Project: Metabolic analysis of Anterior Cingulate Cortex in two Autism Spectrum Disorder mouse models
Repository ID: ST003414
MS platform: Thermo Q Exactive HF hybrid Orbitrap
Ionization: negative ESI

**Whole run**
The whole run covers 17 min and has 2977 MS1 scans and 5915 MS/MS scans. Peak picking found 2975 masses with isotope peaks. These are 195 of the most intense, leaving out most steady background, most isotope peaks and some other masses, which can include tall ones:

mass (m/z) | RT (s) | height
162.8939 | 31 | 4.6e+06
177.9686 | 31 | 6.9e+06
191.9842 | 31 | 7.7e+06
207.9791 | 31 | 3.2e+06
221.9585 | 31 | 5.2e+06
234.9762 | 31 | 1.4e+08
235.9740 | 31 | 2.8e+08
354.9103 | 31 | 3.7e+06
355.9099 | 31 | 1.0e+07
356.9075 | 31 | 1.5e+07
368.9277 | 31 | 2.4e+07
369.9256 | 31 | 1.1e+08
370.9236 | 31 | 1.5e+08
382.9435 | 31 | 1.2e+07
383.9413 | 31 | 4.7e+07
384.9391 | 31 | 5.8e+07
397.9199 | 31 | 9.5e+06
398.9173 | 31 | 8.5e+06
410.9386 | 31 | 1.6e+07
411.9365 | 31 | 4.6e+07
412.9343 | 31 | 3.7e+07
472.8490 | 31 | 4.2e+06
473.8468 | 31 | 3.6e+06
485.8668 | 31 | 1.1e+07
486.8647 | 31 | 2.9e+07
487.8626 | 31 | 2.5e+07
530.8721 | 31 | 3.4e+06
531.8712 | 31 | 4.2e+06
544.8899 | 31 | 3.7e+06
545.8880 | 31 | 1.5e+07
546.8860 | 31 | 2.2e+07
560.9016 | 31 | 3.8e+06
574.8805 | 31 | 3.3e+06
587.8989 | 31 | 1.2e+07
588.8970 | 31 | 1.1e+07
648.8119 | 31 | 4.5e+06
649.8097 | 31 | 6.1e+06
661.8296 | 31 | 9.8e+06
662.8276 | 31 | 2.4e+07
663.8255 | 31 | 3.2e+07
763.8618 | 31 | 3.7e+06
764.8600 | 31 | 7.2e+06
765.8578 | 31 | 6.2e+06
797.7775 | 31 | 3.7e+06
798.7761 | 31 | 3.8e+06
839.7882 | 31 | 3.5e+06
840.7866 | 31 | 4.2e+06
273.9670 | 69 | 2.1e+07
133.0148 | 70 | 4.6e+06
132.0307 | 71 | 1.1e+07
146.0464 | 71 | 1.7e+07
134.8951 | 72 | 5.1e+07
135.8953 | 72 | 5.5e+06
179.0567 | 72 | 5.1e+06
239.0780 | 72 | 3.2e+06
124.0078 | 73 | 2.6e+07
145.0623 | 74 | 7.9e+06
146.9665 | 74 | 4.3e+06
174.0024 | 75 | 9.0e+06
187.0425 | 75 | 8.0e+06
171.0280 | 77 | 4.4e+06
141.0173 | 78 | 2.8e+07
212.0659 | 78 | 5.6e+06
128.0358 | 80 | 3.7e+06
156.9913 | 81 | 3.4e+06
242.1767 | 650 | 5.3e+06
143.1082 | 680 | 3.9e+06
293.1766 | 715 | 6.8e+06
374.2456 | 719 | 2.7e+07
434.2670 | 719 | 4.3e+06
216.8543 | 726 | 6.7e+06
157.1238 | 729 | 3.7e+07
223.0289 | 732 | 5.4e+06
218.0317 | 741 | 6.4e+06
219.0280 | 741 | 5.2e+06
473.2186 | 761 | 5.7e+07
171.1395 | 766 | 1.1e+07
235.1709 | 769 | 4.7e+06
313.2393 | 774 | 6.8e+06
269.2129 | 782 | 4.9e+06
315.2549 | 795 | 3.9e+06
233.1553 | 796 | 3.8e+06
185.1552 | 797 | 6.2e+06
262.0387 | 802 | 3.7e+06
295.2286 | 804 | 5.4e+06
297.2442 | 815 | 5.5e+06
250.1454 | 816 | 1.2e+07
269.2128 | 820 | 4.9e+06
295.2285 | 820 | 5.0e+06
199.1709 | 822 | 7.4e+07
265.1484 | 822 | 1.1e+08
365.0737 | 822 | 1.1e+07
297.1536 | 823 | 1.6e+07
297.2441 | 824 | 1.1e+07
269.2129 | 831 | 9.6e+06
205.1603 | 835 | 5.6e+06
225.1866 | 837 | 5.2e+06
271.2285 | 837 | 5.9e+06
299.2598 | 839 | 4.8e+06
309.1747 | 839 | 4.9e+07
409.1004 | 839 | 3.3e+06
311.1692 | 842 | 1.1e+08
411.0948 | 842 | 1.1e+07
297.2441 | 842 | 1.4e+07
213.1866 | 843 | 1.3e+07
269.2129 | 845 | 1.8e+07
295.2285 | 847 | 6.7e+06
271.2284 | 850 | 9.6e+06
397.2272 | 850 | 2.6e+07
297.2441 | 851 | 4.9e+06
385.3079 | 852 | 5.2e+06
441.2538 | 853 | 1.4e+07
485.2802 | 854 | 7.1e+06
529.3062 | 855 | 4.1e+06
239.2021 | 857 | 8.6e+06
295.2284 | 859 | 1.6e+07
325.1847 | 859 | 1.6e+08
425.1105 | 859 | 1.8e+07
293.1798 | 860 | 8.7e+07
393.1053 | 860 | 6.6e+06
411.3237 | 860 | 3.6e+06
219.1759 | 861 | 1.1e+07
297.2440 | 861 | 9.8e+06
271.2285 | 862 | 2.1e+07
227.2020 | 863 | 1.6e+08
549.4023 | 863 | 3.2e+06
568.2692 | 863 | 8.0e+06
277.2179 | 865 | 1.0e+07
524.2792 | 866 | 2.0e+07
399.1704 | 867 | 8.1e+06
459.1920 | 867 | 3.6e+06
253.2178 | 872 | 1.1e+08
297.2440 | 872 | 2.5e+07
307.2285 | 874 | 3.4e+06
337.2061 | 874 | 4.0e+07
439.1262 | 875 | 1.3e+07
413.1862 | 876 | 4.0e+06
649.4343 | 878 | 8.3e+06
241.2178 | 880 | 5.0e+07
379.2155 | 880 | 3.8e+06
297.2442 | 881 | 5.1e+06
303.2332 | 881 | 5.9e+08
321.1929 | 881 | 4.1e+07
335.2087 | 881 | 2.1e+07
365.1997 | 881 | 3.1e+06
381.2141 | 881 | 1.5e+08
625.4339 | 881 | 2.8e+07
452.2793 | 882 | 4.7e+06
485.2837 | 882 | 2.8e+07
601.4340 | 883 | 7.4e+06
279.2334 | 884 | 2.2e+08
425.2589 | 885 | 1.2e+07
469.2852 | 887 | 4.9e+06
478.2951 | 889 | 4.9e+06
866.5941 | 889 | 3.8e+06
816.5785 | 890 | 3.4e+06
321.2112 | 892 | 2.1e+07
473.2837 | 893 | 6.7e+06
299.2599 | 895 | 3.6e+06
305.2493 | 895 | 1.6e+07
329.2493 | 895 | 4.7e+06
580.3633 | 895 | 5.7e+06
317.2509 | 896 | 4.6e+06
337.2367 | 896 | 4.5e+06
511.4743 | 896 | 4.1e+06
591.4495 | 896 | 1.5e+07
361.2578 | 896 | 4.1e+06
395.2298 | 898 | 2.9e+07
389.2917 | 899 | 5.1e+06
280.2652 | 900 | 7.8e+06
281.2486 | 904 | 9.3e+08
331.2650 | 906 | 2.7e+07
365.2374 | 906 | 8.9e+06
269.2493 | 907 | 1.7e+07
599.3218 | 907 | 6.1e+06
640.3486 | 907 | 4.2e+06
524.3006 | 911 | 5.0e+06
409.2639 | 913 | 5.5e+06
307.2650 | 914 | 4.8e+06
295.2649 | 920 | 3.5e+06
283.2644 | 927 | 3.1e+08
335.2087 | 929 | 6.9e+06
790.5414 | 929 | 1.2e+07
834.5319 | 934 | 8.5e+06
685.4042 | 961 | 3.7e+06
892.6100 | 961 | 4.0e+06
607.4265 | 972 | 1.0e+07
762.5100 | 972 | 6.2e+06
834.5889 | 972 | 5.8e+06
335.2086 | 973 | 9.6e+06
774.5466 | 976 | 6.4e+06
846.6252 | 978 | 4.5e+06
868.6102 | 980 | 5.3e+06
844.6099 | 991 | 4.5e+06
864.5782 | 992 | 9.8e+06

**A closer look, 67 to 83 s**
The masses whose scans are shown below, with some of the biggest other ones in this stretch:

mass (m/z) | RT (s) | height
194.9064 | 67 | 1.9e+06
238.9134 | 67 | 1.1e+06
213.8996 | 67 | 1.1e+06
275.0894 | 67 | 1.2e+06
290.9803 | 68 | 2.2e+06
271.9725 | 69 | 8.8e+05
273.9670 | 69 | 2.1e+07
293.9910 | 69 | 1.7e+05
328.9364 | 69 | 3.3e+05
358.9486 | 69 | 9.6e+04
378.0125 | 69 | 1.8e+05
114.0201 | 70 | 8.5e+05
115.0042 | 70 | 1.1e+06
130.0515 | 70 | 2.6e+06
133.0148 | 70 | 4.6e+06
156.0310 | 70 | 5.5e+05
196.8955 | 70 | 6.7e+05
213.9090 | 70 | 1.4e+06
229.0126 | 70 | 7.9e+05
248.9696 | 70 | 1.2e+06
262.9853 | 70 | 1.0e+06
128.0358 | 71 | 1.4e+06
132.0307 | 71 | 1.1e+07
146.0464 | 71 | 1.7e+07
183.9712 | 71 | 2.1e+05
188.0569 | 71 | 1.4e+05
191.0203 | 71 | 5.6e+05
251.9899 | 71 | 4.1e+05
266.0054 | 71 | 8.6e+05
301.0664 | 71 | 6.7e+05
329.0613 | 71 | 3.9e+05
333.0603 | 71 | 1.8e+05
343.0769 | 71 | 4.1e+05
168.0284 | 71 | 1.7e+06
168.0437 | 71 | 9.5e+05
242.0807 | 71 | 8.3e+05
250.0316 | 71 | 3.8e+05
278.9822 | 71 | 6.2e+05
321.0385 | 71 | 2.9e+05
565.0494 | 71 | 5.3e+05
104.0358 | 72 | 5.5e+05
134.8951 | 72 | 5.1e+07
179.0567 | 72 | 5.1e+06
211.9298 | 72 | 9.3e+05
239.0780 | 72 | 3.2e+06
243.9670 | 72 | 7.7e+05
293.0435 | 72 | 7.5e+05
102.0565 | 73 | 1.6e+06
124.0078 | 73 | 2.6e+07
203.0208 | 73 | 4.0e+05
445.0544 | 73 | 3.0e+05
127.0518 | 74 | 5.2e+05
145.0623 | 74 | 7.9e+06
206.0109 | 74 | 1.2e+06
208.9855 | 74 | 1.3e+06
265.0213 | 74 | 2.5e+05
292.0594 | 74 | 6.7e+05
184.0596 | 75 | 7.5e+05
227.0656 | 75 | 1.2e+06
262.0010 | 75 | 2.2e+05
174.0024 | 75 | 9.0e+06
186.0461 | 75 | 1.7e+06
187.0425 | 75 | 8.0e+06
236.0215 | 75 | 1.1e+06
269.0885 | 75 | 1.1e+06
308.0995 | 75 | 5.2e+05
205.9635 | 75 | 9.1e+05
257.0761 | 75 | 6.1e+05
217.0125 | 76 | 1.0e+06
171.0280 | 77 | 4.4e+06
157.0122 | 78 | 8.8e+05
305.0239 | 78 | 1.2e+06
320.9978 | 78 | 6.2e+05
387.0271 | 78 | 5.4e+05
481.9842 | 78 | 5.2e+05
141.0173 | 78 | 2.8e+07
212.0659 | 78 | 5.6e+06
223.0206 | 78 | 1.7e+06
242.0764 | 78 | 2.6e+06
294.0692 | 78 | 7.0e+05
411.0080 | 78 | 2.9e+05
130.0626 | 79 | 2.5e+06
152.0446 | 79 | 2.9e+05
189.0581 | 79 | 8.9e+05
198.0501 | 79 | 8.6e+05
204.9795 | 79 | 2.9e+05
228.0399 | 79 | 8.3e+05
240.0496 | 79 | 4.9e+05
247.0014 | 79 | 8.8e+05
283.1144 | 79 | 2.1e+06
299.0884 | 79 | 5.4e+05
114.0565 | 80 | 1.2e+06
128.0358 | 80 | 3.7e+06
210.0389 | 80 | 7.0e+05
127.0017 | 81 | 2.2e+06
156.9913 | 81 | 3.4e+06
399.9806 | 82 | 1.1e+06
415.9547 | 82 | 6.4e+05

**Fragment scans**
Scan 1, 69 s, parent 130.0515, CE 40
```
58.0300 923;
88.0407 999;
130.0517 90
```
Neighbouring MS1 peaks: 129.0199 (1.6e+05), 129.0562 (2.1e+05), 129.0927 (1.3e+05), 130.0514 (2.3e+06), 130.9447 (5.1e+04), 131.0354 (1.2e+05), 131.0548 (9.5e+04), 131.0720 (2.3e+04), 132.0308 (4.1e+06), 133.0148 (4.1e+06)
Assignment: Ion C5H8NO3-, likely [M-H]- of C5H9NO3; structure open. (p = 1.00). Likely class: Carboxylic acids and derivatives.
Annotated peaks:
  58.0300 C2H4NO- (loss of C3H4O2)
  88.0407 C3H6NO2- (loss of C2H2O)
  130.0517 C5H8NO3- precursor
Ranked candidates for C5H9NO3 [M-H]-:
  N-Acetyl-beta-alanine, CC(=O)NCCC(=O)O, p=27%
  N-acetylalanine, CC(=O)NC(C)C(=O)O, p=12%
  N-acetyl-2-hydroxypropanamide, CC(=O)NC(=O)C(C)O, p=4%
  other, p=57%

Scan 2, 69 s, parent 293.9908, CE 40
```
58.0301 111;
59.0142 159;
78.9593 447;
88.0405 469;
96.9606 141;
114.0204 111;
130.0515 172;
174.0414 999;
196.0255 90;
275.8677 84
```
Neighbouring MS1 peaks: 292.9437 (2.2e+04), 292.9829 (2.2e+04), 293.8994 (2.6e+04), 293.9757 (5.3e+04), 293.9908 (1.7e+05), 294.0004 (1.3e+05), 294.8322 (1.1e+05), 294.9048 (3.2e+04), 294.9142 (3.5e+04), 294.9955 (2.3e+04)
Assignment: Formula: undetermined. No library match. The spectrum may be mixed.

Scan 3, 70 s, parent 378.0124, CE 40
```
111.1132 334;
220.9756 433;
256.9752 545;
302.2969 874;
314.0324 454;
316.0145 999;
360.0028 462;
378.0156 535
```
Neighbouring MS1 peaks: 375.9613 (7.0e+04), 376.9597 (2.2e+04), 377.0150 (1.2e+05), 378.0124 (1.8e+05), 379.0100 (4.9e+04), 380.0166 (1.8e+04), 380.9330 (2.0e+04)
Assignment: Reads as inorganic or metal-containing ion. A better scan would help confirm this. (p = 0.77)

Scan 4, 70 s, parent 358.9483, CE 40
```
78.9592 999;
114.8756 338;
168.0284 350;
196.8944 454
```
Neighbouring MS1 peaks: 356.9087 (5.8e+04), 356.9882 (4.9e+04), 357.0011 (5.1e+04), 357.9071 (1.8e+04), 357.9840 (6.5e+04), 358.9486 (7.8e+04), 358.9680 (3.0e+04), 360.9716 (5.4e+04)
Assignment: Reads as inorganic or metal-containing ion. (p = 0.65)

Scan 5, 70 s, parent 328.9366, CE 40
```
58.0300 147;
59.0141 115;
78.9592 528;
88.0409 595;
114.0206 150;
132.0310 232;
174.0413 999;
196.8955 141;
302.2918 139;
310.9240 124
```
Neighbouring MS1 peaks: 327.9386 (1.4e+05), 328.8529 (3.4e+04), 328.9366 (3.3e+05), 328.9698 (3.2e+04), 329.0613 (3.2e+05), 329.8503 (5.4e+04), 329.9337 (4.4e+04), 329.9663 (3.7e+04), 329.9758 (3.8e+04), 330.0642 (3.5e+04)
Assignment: Formula: undetermined. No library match. The spectrum may be mixed.

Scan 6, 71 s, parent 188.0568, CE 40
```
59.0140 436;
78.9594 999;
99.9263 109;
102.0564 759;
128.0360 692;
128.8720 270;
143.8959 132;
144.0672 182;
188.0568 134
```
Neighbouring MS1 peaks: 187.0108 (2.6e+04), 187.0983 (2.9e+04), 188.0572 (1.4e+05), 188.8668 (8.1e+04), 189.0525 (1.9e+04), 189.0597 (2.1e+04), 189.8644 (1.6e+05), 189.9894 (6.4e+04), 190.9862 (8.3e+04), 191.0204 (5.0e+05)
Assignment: Best ion formula, uncertain: C7H10NO5-. This ion alone may not settle the call. (p = 0.70).
Annotated peaks:
  59.0140 C2H3O2-
  102.0564 C4H8NO2- (loss of C3H2O3)
  128.0360 C5H6NO3- (loss of C2H4O2)
  144.0672 C6H10NO3- (loss of CO2)
  188.0568 C7H10NO5- precursor

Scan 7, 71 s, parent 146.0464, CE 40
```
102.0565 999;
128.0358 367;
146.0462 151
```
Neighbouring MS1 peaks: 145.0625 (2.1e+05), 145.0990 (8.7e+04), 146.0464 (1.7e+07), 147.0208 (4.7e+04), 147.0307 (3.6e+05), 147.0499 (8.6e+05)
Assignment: The ion is C5H8NO4-. (p = 1.00). Likely class: Carboxylic acids and derivatives.
Annotated peaks:
  102.0565 C4H8NO2- (loss of CO2)
  128.0358 C5H6NO3- (loss of H2O)
  146.0462 C5H8NO4- precursor

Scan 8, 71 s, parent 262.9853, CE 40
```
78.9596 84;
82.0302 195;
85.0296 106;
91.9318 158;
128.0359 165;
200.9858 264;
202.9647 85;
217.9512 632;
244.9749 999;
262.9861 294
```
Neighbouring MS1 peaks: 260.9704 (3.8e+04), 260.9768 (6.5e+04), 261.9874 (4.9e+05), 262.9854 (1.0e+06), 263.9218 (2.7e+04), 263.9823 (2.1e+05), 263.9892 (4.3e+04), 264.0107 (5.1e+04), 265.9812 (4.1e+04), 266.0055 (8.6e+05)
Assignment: Reads as inorganic or metal-containing ion. (p = 0.80)

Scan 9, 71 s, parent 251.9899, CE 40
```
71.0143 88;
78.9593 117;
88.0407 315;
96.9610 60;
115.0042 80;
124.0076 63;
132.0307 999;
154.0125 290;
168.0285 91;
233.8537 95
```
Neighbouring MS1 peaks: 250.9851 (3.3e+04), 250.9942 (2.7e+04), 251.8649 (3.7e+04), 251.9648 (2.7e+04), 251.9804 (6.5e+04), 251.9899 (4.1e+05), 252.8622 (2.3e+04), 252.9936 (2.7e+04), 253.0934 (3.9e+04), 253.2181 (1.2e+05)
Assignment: Losses from the precursor: H3PO4 to 154.0125. Formula: undetermined. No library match.

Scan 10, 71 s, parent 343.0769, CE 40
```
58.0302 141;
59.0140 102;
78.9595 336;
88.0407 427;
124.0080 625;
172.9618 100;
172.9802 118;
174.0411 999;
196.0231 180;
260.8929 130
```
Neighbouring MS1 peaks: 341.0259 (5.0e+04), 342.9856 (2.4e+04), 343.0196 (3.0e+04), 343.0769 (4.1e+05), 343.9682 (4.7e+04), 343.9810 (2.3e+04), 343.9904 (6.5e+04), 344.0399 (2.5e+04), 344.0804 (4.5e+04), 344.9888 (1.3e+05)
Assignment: [M-H+HCOONa]- of C10H16N2O7; best candidate, uncertain: .gamma.-Glutamyl-L-glutamic Acid, NC(CCC(=O)NC(CCC(=O)O)C(=O)O)C(=O)O. (p = 0.61). Likely class: Carboxylic acids and derivatives. This ion alone may not settle the call.
Annotated peaks:
  58.0302 C2H4NO-
  59.0140 C2H3O2-
  88.0407 C3H6NO2-
  174.0411 C6H8NO5-
  196.0231 C6H7NNaO5-

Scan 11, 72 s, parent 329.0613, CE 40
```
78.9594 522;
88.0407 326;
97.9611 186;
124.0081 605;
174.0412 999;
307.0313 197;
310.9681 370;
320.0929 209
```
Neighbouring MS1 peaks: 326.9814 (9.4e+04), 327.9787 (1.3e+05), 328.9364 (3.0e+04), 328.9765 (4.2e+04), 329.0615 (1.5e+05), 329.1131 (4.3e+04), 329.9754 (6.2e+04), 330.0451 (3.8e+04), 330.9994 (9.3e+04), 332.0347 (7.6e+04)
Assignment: Formula: undetermined. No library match.

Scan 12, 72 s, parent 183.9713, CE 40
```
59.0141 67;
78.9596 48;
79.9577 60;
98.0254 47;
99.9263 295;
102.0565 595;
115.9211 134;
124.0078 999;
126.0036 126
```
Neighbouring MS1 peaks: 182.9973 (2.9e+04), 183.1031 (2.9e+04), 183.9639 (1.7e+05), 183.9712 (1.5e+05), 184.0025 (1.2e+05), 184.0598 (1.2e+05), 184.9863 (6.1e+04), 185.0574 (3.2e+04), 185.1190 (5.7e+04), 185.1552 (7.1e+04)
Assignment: Formula: undetermined. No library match. The spectrum may be mixed.

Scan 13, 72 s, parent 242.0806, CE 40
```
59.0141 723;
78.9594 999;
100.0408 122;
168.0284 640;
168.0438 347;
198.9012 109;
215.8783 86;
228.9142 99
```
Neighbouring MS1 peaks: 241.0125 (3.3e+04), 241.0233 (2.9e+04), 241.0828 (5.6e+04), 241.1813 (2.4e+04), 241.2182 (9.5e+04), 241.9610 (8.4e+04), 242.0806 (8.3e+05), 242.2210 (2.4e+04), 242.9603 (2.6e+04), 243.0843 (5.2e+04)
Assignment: The ion is C7H17NO6P-. (p = 0.95).
Annotated peaks:
  59.0141 C2H3O2-
  78.9594 O3P-
  100.0408 C4H6NO2-
  168.0438 C4H11NO4P- (loss of C3H6O2)

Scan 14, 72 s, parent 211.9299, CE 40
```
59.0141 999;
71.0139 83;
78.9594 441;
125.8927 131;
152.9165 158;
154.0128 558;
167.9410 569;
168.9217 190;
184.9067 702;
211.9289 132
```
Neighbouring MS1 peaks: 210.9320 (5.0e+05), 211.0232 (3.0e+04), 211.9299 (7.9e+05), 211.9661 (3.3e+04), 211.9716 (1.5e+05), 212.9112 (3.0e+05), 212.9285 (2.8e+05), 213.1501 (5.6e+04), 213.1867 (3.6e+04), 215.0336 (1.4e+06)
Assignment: Reads as inorganic or metal-containing ion. (p = 0.80)

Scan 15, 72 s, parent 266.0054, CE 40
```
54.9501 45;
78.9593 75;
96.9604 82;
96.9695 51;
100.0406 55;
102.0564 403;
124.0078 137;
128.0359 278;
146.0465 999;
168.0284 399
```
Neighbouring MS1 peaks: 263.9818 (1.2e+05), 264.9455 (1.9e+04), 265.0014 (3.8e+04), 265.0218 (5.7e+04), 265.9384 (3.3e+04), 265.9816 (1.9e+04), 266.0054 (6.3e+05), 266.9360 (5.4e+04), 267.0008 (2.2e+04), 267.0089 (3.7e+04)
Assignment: Best ion formula, uncertain: C5H10NNaO8P-. This ion alone may not settle the call. (p = 0.70).
Annotated peaks:
  78.9593 O3P-
  96.9695 H2O4P-
  100.0406 C4H6NO2-
  102.0564 C4H8NO2-
  128.0359 C5H6NO3-
  146.0465 C5H8NO4-
  168.0284 C5H7NNaO4- (loss of H3PO4)

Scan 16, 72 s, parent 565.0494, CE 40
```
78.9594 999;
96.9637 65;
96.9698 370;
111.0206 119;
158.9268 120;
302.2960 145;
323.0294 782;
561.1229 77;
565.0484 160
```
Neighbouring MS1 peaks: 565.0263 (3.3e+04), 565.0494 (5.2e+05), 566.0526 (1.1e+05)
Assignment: [M-H]- of Uridine diphosphate glucose (C15H24N2O17P2); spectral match. O1C(COP(=O)(O)OP(=O)(O)OC2OC(CO)C(O)C(O)C2O)C(O)C(O)C1n1ccc(=O)[nH]c1=O Isomers are not excluded. Compound class: Pyrimidine nucleotides.
Annotated peaks:
  78.9594 O3P-
  96.9698 H2O4P-
  111.0206 C4H3N2O2-
  323.0294 C9H12N2O9P-
  565.0484 C15H23N2O17P2- precursor

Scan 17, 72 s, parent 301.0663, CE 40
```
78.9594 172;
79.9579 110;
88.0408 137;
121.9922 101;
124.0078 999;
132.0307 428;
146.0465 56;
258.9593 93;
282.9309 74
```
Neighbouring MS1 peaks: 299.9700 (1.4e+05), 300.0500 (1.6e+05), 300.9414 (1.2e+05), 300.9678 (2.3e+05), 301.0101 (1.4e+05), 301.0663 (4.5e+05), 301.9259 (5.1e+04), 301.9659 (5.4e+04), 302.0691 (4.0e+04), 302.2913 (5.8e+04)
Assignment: Formula: undetermined. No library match. The spectrum may be mixed.

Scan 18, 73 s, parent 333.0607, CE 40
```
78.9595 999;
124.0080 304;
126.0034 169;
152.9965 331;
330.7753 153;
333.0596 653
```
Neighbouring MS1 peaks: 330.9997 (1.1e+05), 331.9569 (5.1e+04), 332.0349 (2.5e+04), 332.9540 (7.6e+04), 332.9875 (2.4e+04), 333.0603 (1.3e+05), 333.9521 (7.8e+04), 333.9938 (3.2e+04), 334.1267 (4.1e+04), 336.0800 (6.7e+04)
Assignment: Ion C9H18O11P-, likely [M-H]- of C9H19O11P; structure open. A better scan would help confirm this. (p = 0.91).
Annotated peaks:
  78.9595 O3P-
  152.9965 C3H6O5P-
  333.0596 C9H18O11P- precursor
Ranked candidates for C9H19O11P [M-H]-:
  Glycerylphosphoinositol, O=P(O)(OCC(O)CO)OC1C(O)C(O)C(O)C(O)C1O, p=30%
  O=P(O)(OC(CO)CO)OC1C(O)C(O)C(O)C(O)C1O (in silico), p=4%
  other, p=66%

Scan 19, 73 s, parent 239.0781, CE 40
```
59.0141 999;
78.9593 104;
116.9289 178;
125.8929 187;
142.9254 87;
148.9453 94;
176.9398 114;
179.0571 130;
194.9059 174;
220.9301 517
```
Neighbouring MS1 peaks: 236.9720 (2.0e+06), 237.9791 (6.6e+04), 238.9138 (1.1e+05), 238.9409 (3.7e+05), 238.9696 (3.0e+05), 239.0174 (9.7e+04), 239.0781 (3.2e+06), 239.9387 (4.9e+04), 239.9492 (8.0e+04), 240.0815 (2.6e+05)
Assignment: The ion is C8H15O8-.

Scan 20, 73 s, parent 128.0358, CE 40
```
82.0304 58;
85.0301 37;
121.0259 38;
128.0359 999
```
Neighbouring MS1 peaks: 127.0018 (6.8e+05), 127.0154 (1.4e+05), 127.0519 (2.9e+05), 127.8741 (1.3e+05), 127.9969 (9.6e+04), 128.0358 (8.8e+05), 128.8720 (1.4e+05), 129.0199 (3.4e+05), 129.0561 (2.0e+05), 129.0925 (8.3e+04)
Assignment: Appears at about the same time as scan 7, whose fragments include this mass, so it may be a piece broken off in the ion source. Going by this scan only: The ion is C5H6NO3-. (p = 1.00).
Annotated peaks:
  82.0304 C4H4NO- (loss of CH2O2)
  85.0301 C4H5O2- (loss of HNCO)
  128.0359 C5H6NO3- precursor

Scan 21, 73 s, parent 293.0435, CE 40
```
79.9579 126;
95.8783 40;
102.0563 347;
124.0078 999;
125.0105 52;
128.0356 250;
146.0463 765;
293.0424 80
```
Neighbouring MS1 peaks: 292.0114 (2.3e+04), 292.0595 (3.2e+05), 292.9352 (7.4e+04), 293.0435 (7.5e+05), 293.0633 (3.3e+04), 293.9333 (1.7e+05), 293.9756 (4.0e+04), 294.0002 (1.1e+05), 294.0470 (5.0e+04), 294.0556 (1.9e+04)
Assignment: Formula: undetermined. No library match.

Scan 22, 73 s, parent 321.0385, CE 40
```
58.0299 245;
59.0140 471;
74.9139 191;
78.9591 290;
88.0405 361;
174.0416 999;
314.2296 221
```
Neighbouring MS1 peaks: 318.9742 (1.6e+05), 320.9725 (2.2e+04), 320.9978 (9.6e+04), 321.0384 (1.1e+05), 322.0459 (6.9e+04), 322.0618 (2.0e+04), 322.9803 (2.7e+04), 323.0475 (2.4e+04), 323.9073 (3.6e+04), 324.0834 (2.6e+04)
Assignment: Formula: undetermined. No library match. The spectrum may be mixed.

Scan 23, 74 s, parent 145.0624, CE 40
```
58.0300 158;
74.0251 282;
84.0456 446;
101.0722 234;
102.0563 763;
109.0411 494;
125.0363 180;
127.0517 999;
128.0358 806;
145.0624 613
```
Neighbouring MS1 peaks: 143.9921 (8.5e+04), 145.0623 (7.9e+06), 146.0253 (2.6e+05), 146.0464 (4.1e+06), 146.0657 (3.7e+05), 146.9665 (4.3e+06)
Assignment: [M-H]-, C5H10N2O3, NC(=O)CCC(N)C(=O)O, Glutamine [level 2] Stereochemistry is not determined. Class: Organic acids and derivatives / Carboxylic acids and derivatives.
Annotated peaks:
  58.0300 C2H4NO- (loss of C3H5NO2)
  74.0251 C2H4NO2- glycinate
  84.0456 C4H6NO- (loss of CH3NO2)
  101.0722 C4H9N2O- (loss of CO2)
  102.0563 C4H8NO2- (loss of HNCO)
  109.0411 C5H5N2O- (loss of 2 H2O)
  127.0517 C5H7N2O2- (loss of H2O)
  128.0358 C5H6NO3- (loss of NH3)
  145.0624 C5H9N2O3- precursor

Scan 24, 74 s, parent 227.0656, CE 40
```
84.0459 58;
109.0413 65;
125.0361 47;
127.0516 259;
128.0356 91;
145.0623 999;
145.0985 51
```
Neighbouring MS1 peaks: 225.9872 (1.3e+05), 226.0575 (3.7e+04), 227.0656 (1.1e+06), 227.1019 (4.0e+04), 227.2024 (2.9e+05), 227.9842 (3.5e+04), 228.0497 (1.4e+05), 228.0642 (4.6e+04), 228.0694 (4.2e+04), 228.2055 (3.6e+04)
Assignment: Elutes with scan 23, and together they fit one molecule, C5H10N2O3, as [M-H]- there and [M-H+CH3COONa]- here. Without that clue: Formula: undetermined. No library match.

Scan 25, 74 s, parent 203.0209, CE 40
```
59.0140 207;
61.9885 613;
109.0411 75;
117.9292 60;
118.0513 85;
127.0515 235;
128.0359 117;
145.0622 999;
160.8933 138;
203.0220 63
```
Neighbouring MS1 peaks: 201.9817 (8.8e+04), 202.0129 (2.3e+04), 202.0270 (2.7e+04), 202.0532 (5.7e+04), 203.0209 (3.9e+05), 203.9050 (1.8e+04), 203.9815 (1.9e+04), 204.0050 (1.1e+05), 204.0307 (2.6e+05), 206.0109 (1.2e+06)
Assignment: Formula: undetermined. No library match.

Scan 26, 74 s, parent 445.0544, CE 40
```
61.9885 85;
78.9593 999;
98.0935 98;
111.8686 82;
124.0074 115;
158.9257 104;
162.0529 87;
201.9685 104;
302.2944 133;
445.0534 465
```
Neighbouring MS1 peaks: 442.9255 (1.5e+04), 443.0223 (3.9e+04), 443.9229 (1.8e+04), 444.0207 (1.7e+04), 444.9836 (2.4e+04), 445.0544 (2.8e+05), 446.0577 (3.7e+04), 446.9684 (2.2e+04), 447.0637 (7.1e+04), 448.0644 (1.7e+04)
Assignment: Likely Cdp-ethanolamine, NCCOP(=O)(O)OP(=O)(O)OCC1OC(n2ccc(N)nc2=O)C(O)C1O (C11H20N4O11P2, [M-H]-). (p = 0.76). Likely class: Pyrimidine nucleotides. A better scan would help confirm this.
Annotated peaks:
  78.9593 O3P- metaphosphate
  162.0529 C4H8N3O4-
  201.9685 C2H6NO6P2-
  445.0534 C11H19N4O11P2- precursor
Ranked candidates for C11H20N4O11P2 [M-H]-:
  Cdp-ethanolamine, NCCOP(=O)(O)OP(=O)(O)OCC1OC(n2ccc(N)nc2=O)C(O)C1O, p=76%
  other, p=24%

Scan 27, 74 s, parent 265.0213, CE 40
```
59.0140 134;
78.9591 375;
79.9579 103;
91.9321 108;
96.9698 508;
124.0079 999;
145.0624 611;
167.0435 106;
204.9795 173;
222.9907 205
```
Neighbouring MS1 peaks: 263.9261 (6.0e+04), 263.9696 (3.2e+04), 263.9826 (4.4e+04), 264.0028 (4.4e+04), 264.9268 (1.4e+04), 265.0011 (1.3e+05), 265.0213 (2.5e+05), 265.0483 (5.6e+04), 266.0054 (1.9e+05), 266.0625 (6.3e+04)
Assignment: Losses from the precursor: H3PO4 to 167.0435. Formula: undetermined. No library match.

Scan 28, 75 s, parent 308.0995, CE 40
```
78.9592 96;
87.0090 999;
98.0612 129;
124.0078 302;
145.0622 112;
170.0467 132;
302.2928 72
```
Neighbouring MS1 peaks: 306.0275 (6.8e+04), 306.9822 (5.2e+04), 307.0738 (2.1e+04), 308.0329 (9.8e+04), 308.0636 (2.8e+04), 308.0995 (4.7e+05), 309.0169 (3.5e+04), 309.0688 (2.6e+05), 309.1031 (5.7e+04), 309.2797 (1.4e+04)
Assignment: Likely N-acetylneuraminate, CC(=O)NC1C(O)CC(O)(C(=O)O)OC1C(O)C(O)CO (C11H19NO9, [M-H]-). (p = 0.71). Likely class: Organooxygen compounds.
Annotated peaks:
  87.0090 C3H3O3-
  98.0612 C5H8NO-
  170.0467 C7H8NO4-
Ranked candidates for C11H19NO9 [M-H]-:
  N-acetylneuraminate, CC(=O)NC1C(O)CC(O)(C(=O)O)OC1C(O)C(O)CO, p=71%
  Aceneuramic acid, CC(=O)NC(C(O)CC(=O)C(=O)O)C(O)C(O)C(O)CO, p=12%
  other, p=17%

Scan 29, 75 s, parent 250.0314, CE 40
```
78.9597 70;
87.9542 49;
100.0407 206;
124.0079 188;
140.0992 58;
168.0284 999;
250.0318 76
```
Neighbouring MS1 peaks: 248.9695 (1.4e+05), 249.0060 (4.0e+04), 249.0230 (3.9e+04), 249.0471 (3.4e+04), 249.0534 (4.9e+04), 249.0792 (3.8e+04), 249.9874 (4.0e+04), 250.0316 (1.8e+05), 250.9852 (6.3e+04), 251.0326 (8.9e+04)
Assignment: Reads as salt cluster ion (C7H10NO6Na2-). (p = 0.97)

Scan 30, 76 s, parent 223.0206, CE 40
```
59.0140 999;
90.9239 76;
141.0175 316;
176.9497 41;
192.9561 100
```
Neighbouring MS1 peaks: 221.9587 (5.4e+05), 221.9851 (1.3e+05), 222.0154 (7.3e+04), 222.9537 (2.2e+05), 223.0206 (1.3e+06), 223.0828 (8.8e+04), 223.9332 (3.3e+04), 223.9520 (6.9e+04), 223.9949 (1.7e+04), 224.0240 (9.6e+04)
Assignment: Reads as salt cluster ion (C6H9O6Na2-). (p = 0.96)

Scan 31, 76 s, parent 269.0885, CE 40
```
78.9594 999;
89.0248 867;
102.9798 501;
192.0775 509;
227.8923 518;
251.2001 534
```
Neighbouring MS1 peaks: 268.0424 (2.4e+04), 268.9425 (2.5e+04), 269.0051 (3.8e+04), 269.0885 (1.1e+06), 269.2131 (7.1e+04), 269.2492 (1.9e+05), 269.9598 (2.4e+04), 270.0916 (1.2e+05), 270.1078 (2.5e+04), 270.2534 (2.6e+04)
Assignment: Best ion formula, uncertain: C9H17O9-. A better scan would help confirm this.

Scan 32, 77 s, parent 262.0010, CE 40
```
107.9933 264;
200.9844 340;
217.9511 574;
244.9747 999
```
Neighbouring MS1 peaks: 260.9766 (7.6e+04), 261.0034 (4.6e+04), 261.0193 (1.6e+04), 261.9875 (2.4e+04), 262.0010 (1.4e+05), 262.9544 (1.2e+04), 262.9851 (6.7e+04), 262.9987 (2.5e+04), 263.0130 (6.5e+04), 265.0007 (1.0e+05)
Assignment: Reads as inorganic or metal-containing ion. (p = 0.65)

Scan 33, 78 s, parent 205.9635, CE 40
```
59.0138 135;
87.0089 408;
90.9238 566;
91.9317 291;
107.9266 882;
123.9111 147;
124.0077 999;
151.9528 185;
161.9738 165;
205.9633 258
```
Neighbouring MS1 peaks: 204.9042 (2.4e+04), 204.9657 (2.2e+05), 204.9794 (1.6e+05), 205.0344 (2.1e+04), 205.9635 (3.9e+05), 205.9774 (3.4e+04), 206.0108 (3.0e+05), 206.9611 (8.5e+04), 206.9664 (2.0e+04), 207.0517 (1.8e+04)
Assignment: Reads as inorganic or metal-containing ion. (p = 0.65)

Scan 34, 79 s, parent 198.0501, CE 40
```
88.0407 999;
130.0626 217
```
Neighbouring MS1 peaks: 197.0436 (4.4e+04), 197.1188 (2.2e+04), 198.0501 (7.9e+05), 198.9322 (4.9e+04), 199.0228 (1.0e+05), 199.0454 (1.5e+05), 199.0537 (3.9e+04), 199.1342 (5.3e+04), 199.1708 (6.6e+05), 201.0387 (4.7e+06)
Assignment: The ion is C5H9N3NaO4-. (p = 0.98). Likely class: Carboxylic acids and derivatives. This ion alone may not settle the call.
Annotated peaks:
  88.0407 C3H6NO2-
  130.0626 C4H8N3O2- (loss of CHNaO2)

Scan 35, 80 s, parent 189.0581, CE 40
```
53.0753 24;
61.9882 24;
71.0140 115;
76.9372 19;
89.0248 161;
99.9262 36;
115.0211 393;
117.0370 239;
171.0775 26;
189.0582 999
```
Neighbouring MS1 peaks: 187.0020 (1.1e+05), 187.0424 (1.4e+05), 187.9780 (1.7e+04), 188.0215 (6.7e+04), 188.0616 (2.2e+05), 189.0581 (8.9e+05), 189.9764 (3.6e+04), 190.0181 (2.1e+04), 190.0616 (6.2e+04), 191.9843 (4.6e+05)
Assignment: Formula: undetermined. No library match.

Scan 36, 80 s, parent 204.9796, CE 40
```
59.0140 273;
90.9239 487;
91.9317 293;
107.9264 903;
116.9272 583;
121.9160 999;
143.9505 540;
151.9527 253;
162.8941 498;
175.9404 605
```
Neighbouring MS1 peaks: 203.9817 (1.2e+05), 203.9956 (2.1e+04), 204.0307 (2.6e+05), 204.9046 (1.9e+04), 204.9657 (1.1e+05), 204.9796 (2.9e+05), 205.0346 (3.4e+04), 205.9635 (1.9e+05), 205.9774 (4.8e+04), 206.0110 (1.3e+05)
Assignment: Reads as inorganic or metal-containing ion. (p = 0.65)

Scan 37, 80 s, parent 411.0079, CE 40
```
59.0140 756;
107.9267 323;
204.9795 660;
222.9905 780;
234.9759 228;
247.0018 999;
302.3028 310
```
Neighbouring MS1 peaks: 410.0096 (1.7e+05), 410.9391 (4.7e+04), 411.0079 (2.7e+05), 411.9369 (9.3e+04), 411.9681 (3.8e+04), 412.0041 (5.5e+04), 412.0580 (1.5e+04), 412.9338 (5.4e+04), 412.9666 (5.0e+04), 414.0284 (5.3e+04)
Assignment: Losses from the precursor: C6H8O6 to 234.9759. Formula: undetermined. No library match.

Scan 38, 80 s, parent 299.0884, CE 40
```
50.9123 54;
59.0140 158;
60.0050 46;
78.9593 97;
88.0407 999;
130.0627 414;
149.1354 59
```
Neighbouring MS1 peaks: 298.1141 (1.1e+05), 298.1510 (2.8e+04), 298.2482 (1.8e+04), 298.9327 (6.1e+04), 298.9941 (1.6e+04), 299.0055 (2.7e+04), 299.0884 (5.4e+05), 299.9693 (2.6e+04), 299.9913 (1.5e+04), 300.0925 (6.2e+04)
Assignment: Formula: undetermined. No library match.

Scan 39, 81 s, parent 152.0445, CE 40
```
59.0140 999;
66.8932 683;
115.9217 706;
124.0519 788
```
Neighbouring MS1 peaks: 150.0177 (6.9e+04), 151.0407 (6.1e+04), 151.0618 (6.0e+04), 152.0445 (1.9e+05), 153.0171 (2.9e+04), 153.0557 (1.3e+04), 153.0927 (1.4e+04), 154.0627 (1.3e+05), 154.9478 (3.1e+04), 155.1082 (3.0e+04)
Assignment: Best ion formula, uncertain: C4H7N3NaO2-. This ion alone may not settle the call.

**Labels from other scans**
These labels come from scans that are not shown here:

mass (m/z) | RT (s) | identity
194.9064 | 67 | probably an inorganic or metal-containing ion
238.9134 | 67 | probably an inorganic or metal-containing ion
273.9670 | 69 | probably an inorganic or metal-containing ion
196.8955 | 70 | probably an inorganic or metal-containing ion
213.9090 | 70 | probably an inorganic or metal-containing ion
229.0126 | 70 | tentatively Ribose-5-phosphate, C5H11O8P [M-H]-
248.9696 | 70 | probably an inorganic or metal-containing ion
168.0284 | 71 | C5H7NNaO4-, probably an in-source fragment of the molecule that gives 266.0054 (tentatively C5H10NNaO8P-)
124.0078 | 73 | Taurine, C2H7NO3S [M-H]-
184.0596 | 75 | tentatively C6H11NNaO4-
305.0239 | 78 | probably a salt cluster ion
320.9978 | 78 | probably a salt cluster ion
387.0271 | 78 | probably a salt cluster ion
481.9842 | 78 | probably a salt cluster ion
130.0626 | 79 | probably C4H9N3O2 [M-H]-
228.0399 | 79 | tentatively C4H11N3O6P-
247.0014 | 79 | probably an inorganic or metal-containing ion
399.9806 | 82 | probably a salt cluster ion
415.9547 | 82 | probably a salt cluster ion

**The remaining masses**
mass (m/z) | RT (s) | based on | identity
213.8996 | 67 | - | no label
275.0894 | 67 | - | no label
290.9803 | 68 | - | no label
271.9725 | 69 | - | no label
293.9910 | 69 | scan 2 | no label
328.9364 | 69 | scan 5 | no label
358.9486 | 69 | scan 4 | probably an inorganic or metal-containing ion
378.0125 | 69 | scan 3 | probably an inorganic or metal-containing ion
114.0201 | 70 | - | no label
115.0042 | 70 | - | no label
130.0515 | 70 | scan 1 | probably C5H9NO3 [M-H]-
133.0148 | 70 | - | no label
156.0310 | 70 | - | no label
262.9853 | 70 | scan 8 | probably an inorganic or metal-containing ion
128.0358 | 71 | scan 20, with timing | C5H6NO3-, probably an in-source fragment of the molecule that gives 146.0464 (C5H8NO4-)
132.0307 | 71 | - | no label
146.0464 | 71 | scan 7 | C5H8NO4-
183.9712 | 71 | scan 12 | no label
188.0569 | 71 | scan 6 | tentatively C7H10NO5-
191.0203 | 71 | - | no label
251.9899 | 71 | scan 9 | no label
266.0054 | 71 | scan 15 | tentatively C5H10NNaO8P-
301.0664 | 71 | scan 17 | no label
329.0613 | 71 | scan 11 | no label
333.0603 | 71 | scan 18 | probably C9H19O11P [M-H]-
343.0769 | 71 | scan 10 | tentatively .gamma.-Glutamyl-L-glutamic Acid, C10H16N2O7 [M-H+HCOONa]-
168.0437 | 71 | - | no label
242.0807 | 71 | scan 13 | C7H17NO6P-
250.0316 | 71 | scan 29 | probably a salt cluster ion
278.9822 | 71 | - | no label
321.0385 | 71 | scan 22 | no label
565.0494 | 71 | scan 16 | putatively Uridine diphosphate glucose or an isomer, C15H24N2O17P2 [M-H]-
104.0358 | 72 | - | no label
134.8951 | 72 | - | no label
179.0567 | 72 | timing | probably an in-source fragment of the molecule that gives 239.0780 (C8H15O8-)
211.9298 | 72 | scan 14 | probably an inorganic or metal-containing ion
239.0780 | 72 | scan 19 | probably C8H15O8-
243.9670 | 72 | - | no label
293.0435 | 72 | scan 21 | no label
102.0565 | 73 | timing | probably an in-source fragment of the molecule that gives 145.0623 (putatively Glutamine)
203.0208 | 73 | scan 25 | no label
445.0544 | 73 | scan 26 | likely Cdp-ethanolamine, C11H20N4O11P2 [M-H]-
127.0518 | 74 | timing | probably [M-H-H2O]- of the molecule that gives 145.0623 (putatively Glutamine)
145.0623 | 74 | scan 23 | putatively Glutamine, C5H10N2O3 [M-H]-
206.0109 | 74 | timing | probably [M-H+CH3COONa]- of the molecule that gives 124.0078 (Taurine)
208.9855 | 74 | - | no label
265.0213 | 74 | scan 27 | no label
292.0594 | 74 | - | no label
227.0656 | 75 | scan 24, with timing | probably [M-H+CH3COONa]- of the molecule that gives 145.0623 (putatively Glutamine)
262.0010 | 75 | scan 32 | probably an inorganic or metal-containing ion
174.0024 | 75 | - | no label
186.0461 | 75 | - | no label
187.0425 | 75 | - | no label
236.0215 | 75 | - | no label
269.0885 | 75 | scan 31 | tentatively C9H17O9-
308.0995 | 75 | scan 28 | likely N-acetylneuraminate, C11H19NO9 [M-H]-
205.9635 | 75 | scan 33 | probably an inorganic or metal-containing ion
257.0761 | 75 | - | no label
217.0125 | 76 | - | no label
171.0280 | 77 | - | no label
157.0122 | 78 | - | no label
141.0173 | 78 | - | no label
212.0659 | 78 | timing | probably [M-H+CH3COONa]- of the molecule that gives 130.0626 (C4H9N3O2)
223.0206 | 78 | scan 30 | probably a salt cluster ion
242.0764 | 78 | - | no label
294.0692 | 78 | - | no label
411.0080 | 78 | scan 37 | no label
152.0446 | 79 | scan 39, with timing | probably [M+Na-2H]- of the molecule that gives 130.0626 (C4H9N3O2)
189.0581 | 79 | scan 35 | no label
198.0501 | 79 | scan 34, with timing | probably [M-H+HCOONa]- of the molecule that gives 130.0626 (C4H9N3O2)
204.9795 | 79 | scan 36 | probably an inorganic or metal-containing ion
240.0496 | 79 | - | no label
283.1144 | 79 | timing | probably [2M+Na-2H]- of the molecule that gives 130.0626 (C4H9N3O2)
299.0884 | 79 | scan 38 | no label
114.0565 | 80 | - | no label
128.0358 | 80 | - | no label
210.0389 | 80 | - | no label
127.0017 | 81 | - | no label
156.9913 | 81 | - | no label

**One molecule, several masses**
- At 73 s, 2 masses probably come from one molecule, Taurine (C2H7NO3S): 124.0078 [M-H]- and 206.0109 [M-H+CH3COONa]-.
- At 74 s, 4 masses probably come from one molecule, putatively Glutamine (C5H10N2O3): 145.0623 [M-H]-, 227.0656 [M-H+CH3COONa]-, 127.0518 [M-H-H2O]- and 102.0565 fragment.
- At 79 s, 5 masses probably come from one molecule, C4H9N3O2: 130.0626 [M-H]-, 152.0446 [M+Na-2H]-, 198.0501 [M-H+HCOONa]-, 212.0659 [M-H+CH3COONa]- and 283.1144 [2M+Na-2H]-.